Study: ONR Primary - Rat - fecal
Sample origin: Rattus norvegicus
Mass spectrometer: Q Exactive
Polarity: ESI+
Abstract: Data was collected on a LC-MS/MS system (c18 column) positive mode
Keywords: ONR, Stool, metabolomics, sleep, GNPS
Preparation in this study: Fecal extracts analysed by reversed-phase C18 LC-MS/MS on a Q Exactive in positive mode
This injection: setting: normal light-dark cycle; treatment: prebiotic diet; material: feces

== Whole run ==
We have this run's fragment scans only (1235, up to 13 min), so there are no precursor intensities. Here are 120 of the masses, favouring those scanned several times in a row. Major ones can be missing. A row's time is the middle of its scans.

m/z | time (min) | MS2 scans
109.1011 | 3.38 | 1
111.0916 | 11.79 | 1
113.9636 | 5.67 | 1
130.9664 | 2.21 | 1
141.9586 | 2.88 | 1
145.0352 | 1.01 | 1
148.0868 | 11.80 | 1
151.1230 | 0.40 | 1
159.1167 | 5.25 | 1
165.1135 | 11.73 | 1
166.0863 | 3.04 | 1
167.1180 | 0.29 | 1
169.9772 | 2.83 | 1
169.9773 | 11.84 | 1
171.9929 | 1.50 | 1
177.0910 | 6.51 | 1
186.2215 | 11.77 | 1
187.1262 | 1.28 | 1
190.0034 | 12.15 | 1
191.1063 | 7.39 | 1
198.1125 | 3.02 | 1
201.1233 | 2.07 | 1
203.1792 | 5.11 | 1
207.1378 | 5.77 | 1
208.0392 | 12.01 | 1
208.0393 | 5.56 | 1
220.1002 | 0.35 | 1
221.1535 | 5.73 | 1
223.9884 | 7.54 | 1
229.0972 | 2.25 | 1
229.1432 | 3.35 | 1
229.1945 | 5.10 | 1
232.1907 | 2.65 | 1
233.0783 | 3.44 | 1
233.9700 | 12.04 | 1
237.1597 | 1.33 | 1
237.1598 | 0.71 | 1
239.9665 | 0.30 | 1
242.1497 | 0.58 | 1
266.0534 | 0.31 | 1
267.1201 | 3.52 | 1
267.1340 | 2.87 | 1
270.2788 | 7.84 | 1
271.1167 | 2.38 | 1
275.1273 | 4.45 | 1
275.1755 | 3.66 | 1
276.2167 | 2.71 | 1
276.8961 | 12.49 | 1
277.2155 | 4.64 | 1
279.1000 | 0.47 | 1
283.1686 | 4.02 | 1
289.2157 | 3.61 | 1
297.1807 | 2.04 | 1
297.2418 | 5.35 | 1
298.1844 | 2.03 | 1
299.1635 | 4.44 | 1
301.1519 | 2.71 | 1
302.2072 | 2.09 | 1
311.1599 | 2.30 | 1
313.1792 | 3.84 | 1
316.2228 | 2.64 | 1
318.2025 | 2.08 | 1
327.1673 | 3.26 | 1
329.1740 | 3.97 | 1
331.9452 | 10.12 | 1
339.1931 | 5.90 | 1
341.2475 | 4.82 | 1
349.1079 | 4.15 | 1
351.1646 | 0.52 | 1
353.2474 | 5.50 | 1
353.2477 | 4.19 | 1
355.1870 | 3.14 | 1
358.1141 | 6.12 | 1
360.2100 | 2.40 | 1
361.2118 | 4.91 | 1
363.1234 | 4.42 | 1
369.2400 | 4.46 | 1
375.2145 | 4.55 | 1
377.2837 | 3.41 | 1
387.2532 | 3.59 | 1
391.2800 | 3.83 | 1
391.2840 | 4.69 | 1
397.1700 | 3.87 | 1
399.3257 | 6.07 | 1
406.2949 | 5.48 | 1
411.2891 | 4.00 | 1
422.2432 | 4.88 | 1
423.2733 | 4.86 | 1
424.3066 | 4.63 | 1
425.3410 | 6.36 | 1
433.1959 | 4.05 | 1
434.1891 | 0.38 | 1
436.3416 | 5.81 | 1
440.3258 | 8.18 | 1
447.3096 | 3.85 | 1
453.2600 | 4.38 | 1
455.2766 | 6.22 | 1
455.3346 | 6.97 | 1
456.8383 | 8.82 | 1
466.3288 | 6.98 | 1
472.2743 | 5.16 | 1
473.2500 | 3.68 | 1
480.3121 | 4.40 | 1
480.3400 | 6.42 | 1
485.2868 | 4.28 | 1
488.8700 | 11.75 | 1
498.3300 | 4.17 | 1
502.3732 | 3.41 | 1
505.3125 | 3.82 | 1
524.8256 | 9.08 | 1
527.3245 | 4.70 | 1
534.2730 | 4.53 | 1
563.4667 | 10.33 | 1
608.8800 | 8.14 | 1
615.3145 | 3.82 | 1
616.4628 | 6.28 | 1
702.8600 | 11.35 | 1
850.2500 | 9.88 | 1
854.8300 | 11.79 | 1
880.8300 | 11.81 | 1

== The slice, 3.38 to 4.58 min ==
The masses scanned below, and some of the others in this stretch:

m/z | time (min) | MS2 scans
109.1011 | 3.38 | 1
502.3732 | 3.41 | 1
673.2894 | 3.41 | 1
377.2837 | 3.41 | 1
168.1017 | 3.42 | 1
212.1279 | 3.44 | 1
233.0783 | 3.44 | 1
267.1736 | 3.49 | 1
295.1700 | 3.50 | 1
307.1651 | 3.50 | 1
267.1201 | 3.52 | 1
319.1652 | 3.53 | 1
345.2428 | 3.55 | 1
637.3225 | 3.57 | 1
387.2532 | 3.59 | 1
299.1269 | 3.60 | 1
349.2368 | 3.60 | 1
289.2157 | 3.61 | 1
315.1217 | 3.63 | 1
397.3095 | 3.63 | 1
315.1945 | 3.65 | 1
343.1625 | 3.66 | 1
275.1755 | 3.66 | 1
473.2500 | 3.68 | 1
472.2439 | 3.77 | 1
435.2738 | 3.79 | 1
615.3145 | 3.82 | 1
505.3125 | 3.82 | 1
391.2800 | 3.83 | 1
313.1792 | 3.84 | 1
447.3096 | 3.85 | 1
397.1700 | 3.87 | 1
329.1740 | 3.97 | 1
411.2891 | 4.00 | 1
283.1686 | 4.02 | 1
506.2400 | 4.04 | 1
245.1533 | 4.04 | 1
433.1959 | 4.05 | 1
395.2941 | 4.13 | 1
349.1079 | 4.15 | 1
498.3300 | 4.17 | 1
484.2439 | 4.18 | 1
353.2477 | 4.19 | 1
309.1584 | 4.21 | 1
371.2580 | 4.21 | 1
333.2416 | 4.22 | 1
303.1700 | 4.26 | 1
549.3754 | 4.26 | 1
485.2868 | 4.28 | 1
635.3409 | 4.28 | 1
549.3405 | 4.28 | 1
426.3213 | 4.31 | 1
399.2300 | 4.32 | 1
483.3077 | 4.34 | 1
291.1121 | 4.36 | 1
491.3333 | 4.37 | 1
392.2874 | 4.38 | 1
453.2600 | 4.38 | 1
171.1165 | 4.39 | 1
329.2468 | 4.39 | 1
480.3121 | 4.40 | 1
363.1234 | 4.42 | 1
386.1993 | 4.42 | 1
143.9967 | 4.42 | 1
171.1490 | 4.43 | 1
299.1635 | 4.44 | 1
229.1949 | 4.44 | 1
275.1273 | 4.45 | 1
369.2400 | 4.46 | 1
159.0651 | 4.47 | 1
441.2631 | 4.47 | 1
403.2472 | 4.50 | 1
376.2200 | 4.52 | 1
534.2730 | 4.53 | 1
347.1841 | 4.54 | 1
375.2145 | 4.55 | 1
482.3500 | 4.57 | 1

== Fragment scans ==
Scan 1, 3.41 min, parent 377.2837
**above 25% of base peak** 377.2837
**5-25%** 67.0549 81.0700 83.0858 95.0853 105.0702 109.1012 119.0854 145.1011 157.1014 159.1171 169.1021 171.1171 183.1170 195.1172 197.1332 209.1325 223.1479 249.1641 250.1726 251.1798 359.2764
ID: Composition C27H37O+; not identified further. (p = 0.92). Class: Steroids and steroid derivatives.
Peaks:
- 377.2837: C27H37O+ precursor
- 251.1798: C19H23+
- 250.1726: C19H22+•
- 249.1641: C19H21+
- 223.1479: C17H19+
- 209.1325: C16H17+
- 197.1332: C15H17+
- 195.1172: C15H15+
- 183.1170: C14H15+
- 171.1171: C13H15+
- 169.1021: C13H13+
- 159.1171: C12H15+
- 157.1014: C12H13+
- 145.1011: C11H13+
- 119.0854: C9H11+
- 109.1012: C8H13+
- 105.0702: C8H9+
- 95.0853: C7H11+
- 83.0858: C6H11+
- 81.0700: C6H9+
- 67.0549: C5H7+

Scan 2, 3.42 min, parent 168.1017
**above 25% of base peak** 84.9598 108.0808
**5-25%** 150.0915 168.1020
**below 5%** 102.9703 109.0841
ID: Ion C9H14NO2+, likely [M+H]+ of C9H13NO2; structure open. (p = 0.99).
Peaks:
- 168.1020: C9H14NO2+ precursor
- 150.0915: C9H12NO+
- 108.0808: C7H10N+

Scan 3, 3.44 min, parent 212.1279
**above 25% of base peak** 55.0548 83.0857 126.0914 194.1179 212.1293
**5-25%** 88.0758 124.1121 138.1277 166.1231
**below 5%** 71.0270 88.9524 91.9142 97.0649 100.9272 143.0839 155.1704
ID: Ion C11H18NO3+, likely [M+H]+ of C11H17NO3; structure open. (p = 0.84).
Peaks:
- 212.1293: C11H18NO3+ precursor
- 194.1179: C11H16NO2+
- 166.1231: C10H16NO+
- 138.1277: C9H16N+
- 126.0914: C7H12NO+
- 124.1121: C8H14N+
- 97.0649: C6H9O+
- 88.0758: C4H10NO+
- 83.0857: C6H11+
- 55.0548: C4H7+

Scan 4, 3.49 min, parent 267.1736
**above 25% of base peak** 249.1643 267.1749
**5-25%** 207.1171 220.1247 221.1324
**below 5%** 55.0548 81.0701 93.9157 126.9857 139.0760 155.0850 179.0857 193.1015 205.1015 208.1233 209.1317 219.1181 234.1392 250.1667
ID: Composition C19H23O+; not identified further. (p = 0.99).
Peaks:
- 267.1749: C19H23O+ precursor
- 249.1643: C19H21+
- 221.1324: C17H17+
- 220.1247: C17H16+•
- 209.1317: C16H17+
- 207.1171: C16H15+
- 205.1015: C16H13+
- 193.1015: C15H13+
- 179.0857: C14H11+
- 155.0850: C12H11+
- 81.0701: C6H9+
- 55.0548: C4H7+

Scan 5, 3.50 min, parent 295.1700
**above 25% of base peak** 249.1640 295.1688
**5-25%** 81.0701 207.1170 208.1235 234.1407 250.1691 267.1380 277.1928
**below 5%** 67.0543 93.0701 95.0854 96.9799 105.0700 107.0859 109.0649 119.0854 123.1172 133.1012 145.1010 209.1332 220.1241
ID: Composition C20H23O2+; not identified further. (p = 0.99).
Peaks:
- 295.1688: C20H23O2+ precursor
- 267.1380: C18H19O2+
- 249.1640: C19H21+
- 209.1332: C16H17+
- 207.1170: C16H15+
- 133.1012: C10H13+
- 109.0649: C7H9O+
- 105.0700: C8H9+
- 93.0701: C7H9+
- 81.0701: C6H9+
- 67.0543: C5H7+

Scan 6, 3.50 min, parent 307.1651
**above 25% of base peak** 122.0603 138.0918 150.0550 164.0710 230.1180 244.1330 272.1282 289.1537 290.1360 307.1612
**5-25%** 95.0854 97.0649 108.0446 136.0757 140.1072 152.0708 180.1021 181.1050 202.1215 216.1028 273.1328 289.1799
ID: Composition C16H23N2O4+; not identified further. (p = 0.98).
Peaks:
- 289.1537: C16H21N2O3+
- 272.1282: C16H18NO3+
- 244.1330: C15H18NO2+
- 230.1180: C14H16NO2+
- 216.1028: C13H14NO2+
- 180.1021: C10H14NO2+
- 164.0710: C9H10NO2+
- 152.0708: C8H10NO2+
- 150.0550: C8H8NO2+
- 140.1072: C8H14NO+
- 138.0918: C8H12NO+
- 136.0757: C8H10NO+
- 122.0603: C7H8NO+
- 108.0446: C6H6NO+
- 97.0649: C6H9O+
- 95.0854: C7H11+

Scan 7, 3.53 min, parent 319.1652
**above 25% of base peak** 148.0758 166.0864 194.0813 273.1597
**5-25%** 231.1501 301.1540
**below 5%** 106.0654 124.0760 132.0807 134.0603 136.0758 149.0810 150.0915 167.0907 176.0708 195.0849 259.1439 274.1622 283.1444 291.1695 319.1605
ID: Ion C17H23N2O4+, likely [M+H]+ of C17H22N2O4; structure open. (p = 0.96).
Peaks:
- 301.1540: C17H21N2O3+
- 291.1695: C16H23N2O3+
- 273.1597: C16H21N2O2+
- 231.1501: C14H19N2O+
- 194.0813: C10H12NO3+
- 166.0864: C9H12NO2+
- 148.0758: C9H10NO+
- 124.0760: C7H10NO+

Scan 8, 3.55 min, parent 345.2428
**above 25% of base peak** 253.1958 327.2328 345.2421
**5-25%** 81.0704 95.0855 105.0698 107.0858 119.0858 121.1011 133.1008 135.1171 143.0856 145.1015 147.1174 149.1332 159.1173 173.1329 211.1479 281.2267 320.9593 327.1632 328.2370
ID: Composition C22H33O3+; not identified further. (p = 1.00).
Peaks:
- 345.2421: C22H33O3+ precursor
- 327.2328: C22H31O2+
- 281.2267: C21H29+
- 253.1958: C19H25+
- 211.1479: C16H19+
- 173.1329: C13H17+
- 159.1173: C12H15+
- 149.1332: C11H17+
- 147.1174: C11H15+
- 145.1015: C11H13+
- 143.0856: C11H11+
- 135.1171: C10H15+
- 133.1008: C10H13+
- 121.1011: C9H13+
- 119.0858: C9H11+
- 107.0858: C8H11+
- 105.0698: C8H9+
- 95.0855: C7H11+
- 81.0704: C6H9+

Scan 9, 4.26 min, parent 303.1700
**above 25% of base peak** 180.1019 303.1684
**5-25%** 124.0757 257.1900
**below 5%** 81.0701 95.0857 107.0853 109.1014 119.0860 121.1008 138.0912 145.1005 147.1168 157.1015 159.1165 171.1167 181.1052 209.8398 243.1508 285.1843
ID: Candidate ion formulas, none certain: C17H23N2O3+ 0.46. Small ions: 124.0757 C7H10NO+.

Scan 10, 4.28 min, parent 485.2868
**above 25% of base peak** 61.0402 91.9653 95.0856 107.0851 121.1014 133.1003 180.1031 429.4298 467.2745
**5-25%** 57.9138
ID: Best ion formula, uncertain: C27H42NaO6+. A better scan would help confirm this.

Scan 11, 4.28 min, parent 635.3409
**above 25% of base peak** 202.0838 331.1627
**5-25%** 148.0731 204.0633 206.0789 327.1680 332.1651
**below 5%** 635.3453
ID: Candidate ion formulas, none certain: C33H48N4NaO7+ 0.09.

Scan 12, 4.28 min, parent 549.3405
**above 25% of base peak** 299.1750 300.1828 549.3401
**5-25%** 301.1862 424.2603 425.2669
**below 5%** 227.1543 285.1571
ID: Best ion formula, uncertain: C32H45N4O4+. A better scan would help confirm this. (p = 0.52).
Peaks:
- 549.3401: C32H45N4O4+ precursor
- 424.2603: C25H34N3O3+
- 300.1828: C18H24N2O2+•
- 299.1750: C18H23N2O2+

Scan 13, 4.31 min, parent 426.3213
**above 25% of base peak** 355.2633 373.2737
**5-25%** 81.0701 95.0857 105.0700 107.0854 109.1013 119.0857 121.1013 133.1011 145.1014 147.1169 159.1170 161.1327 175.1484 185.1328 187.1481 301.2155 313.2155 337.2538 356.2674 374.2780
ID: [M+NH4]+ of C24H40O5, probably Muricholic acid, CC(CCC(=O)O)C1CCC2C3C(O)C(O)C4CC(O)CCC4(C)C3CCC12C. (p = 0.72). Class: Steroids and steroid derivatives.
Peaks:
- 373.2737: C24H37O3+
- 355.2633: C24H35O2+
- 337.2538: C24H33O+
- 313.2155: C21H29O2+
- 187.1481: C14H19+
- 185.1328: C14H17+
- 175.1484: C13H19+
- 161.1327: C12H17+
- 159.1170: C12H15+
- 147.1169: C11H15+
- 145.1014: C11H13+
- 133.1011: C10H13+
- 121.1013: C9H13+
- 119.0857: C9H11+
- 109.1013: C8H13+
- 107.0854: C8H11+
- 105.0700: C8H9+
- 95.0857: C7H11+
- 81.0701: C6H9+
Structure candidates for C24H40O5 [M+NH4]+, most likely first:
- 0.72 Muricholic acid, CC(CCC(=O)O)C1CCC2C3C(O)C(O)C4CC(O)CCC4(C)C3CCC12C
- 0.05 CC(CCC(=O)O)C1CCC2C3C(O)CC4CC(O)CCC4(C)C3C(O)CC12C
- 0.23 other

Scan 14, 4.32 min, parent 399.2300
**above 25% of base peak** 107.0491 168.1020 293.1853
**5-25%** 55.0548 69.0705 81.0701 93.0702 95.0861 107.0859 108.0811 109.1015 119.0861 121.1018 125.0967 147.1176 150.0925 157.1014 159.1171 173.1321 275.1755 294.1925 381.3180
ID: Small ions: 173.1321 C13H17+, 159.1171 C12H15+, 157.1014 C12H13+, 125.0967 C8H13O+, 121.1018 C9H13+, 119.0861 C9H11+, 109.1015 C8H13+, 108.0811 C7H10N+, 107.0859 C8H11+, 107.0491 C7H7O+, 95.0861 C7H11+, 93.0702 C7H9+, 81.0701 C6H9+, 69.0705 C5H9+, 55.0548 C4H7+.

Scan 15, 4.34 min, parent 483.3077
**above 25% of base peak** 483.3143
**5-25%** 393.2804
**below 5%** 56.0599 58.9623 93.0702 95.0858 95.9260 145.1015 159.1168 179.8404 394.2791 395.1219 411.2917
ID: Small ions: 159.1168 C12H15+, 145.1015 C11H13+, 95.0858 C7H11+, 93.0702 C7H9+.

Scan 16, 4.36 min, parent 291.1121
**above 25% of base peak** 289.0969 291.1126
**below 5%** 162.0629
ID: Best ion formula, uncertain: C18H15N2O2+. A better scan would help confirm this.

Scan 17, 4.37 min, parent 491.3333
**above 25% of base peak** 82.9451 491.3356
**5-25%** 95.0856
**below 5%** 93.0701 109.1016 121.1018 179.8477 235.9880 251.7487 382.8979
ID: Best ion formula, uncertain: C27H48NaO6+. Another ion of the same compound would help confirm this.

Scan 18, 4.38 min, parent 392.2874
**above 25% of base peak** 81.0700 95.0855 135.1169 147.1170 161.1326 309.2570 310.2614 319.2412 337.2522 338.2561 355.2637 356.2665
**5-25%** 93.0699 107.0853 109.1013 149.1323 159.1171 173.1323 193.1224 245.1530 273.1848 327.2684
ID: [M+H]+ of C24H38O4; probably 12-Ketolithocholic acid, CC(CCC(=O)O)C1CCC2C3CCC4CC(O)CCC4(C)C3CC(=O)C12C or a near isomer. (p = 0.78) Class: Steroids and steroid derivatives. The selected precursor is its M+1 isotope peak.

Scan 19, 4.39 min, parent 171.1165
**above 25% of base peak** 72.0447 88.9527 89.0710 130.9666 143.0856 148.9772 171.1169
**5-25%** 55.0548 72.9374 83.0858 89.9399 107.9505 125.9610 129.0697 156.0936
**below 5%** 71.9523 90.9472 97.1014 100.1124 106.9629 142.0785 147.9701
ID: Composition C13H15+; not identified further. A better scan would help confirm this. Much of the strong signal is not assigned to this ion.

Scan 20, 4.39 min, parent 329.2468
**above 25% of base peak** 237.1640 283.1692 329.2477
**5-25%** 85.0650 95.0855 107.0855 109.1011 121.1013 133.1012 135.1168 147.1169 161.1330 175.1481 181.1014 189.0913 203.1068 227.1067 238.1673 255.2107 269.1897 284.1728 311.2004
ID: Small ions: 161.1330 C12H17+, 147.1169 C11H15+, 135.1168 C10H15+, 133.1012 C10H13+, 121.1013 C9H13+, 109.1011 C8H13+, 107.0855 C8H11+, 95.0855 C7H11+, 85.0650 C5H9O+.

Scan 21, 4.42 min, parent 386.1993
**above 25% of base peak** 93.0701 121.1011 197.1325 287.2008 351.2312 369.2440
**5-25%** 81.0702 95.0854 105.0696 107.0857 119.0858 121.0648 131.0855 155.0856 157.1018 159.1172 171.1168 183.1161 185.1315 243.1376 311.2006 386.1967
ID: Small ions: 171.1168 C13H15+, 159.1172 C12H15+, 157.1018 C12H13+, 155.0856 C12H11+, 131.0855 C10H11+, 121.1011 C9H13+, 121.0648 C8H9O+, 119.0858 C9H11+, 107.0857 C8H11+, 105.0696 C8H9+, 95.0854 C7H11+, 93.0701 C7H9+, 81.0702 C6H9+.

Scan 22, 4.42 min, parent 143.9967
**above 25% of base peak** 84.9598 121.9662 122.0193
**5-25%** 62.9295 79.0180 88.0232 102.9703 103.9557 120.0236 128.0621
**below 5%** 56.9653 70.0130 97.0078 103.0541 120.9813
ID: Reads as inorganic or metal-containing ion. (p = 0.80)

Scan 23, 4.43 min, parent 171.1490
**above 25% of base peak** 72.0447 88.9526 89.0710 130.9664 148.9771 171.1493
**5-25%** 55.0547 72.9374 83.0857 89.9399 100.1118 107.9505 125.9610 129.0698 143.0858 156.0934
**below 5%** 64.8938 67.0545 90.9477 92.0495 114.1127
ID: Composition C9H19N2O+; not identified further.

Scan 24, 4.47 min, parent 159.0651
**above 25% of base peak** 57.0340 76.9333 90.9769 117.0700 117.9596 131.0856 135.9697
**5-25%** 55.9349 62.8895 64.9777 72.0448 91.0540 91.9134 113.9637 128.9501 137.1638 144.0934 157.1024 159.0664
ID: Best ion formula, uncertain: C7H11O4+. A better scan would help confirm this.

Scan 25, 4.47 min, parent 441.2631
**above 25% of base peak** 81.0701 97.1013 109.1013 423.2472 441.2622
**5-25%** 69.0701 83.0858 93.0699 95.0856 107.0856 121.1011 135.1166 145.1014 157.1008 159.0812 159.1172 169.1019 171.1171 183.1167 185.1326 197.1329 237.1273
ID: Best ion formula, uncertain: C27H37O5+. (p = 0.80).
Peaks:
- 441.2622: C27H37O5+ precursor
- 237.1273: C17H17O+
- 197.1329: C15H17+
- 185.1326: C14H17+
- 183.1167: C14H15+
- 171.1171: C13H15+
- 169.1019: C13H13+
- 159.1172: C12H15+
- 159.0812: C11H11O+
- 157.1008: C12H13+
- 145.1014: C11H13+
- 135.1166: C10H15+
- 121.1011: C9H13+
- 109.1013: C8H13+
- 107.0856: C8H11+
- 97.1013: C7H13+
- 95.0856: C7H11+
- 93.0699: C7H9+
- 83.0858: C6H11+
- 81.0701: C6H9+
- 69.0701: C5H9+

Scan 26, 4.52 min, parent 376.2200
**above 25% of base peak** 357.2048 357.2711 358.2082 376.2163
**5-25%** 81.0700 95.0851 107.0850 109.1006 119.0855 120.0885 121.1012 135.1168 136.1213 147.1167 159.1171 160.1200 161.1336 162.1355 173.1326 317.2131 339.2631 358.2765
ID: Small ions: 173.1326 C13H17+, 159.1171 C12H15+, 147.1167 C11H15+, 135.1168 C10H15+, 121.1012 C9H13+, 119.0855 C9H11+, 109.1006 C8H13+, 107.0850 C8H11+, 95.0851 C7H11+, 81.0700 C6H9+.

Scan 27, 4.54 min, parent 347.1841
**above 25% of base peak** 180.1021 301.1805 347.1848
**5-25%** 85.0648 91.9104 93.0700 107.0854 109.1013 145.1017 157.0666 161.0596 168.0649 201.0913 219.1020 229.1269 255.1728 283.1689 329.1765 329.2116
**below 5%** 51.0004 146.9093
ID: Ion C20H27O5+, likely [M+H]+ of C20H26O5; structure open. (p = 0.90).
Peaks:
- 347.1848: C20H27O5+ precursor
- 301.1805: C19H25O3+
- 283.1689: C19H23O2+
- 219.1020: C13H15O3+
- 201.0913: C13H13O2+
- 161.0596: C10H9O2+
- 145.1017: C11H13+
- 109.1013: C8H13+
- 107.0854: C8H11+
- 93.0700: C7H9+
- 85.0648: C5H9O+

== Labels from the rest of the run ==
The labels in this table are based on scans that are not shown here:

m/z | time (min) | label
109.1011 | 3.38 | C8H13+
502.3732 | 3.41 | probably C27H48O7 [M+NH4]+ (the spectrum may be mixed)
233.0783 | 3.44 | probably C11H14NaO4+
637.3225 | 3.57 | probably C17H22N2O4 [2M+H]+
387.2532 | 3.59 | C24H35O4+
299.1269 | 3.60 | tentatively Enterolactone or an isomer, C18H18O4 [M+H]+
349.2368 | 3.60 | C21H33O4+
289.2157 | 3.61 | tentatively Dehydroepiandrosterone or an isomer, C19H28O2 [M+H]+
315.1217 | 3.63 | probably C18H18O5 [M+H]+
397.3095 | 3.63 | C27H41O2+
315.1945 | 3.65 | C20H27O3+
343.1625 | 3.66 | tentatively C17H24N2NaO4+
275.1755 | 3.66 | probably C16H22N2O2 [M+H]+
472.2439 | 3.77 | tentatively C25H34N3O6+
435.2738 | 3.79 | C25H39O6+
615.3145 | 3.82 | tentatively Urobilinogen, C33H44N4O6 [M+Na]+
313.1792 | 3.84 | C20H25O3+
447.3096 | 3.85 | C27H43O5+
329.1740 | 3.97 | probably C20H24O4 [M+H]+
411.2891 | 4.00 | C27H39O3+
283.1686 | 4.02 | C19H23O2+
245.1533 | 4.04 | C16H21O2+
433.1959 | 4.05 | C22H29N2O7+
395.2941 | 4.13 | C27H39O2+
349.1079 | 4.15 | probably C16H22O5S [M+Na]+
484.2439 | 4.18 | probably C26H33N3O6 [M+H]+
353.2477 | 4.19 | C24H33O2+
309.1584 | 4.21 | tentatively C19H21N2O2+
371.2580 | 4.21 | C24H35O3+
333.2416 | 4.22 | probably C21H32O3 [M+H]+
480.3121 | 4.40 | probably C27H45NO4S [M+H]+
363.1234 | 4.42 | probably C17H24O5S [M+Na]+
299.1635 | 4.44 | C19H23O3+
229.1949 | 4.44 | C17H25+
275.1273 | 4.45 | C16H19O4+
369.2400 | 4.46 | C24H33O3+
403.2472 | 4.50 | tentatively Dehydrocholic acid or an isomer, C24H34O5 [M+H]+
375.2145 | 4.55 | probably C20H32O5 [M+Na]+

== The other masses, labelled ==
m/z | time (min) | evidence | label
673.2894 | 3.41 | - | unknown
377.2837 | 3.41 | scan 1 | C27H37O+
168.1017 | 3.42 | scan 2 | probably C9H13NO2 [M+H]+
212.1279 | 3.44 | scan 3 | probably C11H17NO3 [M+H]+
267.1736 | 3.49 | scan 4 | C19H23O+
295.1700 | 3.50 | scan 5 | C20H23O2+
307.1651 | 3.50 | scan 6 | C16H23N2O4+
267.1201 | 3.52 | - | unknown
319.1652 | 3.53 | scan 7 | probably C17H22N2O4 [M+H]+
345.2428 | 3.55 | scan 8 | C22H33O3+
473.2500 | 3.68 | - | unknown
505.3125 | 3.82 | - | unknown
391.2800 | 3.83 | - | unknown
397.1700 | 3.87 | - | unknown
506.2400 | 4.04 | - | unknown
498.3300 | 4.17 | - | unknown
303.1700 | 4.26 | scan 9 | unknown
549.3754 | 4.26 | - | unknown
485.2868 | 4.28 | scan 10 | tentatively C27H42NaO6+
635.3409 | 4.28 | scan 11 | unknown
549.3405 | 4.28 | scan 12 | tentatively C32H45N4O4+
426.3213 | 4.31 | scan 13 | likely Muricholic acid, C24H40O5 [M+NH4]+
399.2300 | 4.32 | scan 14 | unknown
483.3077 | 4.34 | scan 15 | unknown
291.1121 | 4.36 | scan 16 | tentatively C18H15N2O2+
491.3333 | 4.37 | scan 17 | tentatively C27H48NaO6+
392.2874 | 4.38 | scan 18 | perhaps an isotope peak of C24H39O4+
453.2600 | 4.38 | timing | probably [M+2Na-H]+ of the molecule that gives 426.3213 (likely Muricholic acid)
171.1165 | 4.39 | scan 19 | probably C13H15+ (the spectrum may be mixed)
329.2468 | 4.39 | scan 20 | unknown
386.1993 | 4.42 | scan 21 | unknown
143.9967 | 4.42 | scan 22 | probably an inorganic or metal-containing ion
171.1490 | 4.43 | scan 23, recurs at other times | probably C9H19N2O+ (perhaps background, or a peak's tail)
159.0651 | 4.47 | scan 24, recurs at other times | tentatively C7H11O4+ (perhaps background, or a peak's tail)
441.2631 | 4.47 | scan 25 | tentatively C27H37O5+
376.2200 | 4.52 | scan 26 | unknown
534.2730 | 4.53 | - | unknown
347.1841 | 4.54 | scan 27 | probably C20H26O5 [M+H]+
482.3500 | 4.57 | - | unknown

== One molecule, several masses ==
- At 4.31 min, 2 masses probably come from one molecule, likely Muricholic acid (C24H40O5): 426.3213 [M+NH4]+ and 453.2600 [M+2Na-H]+.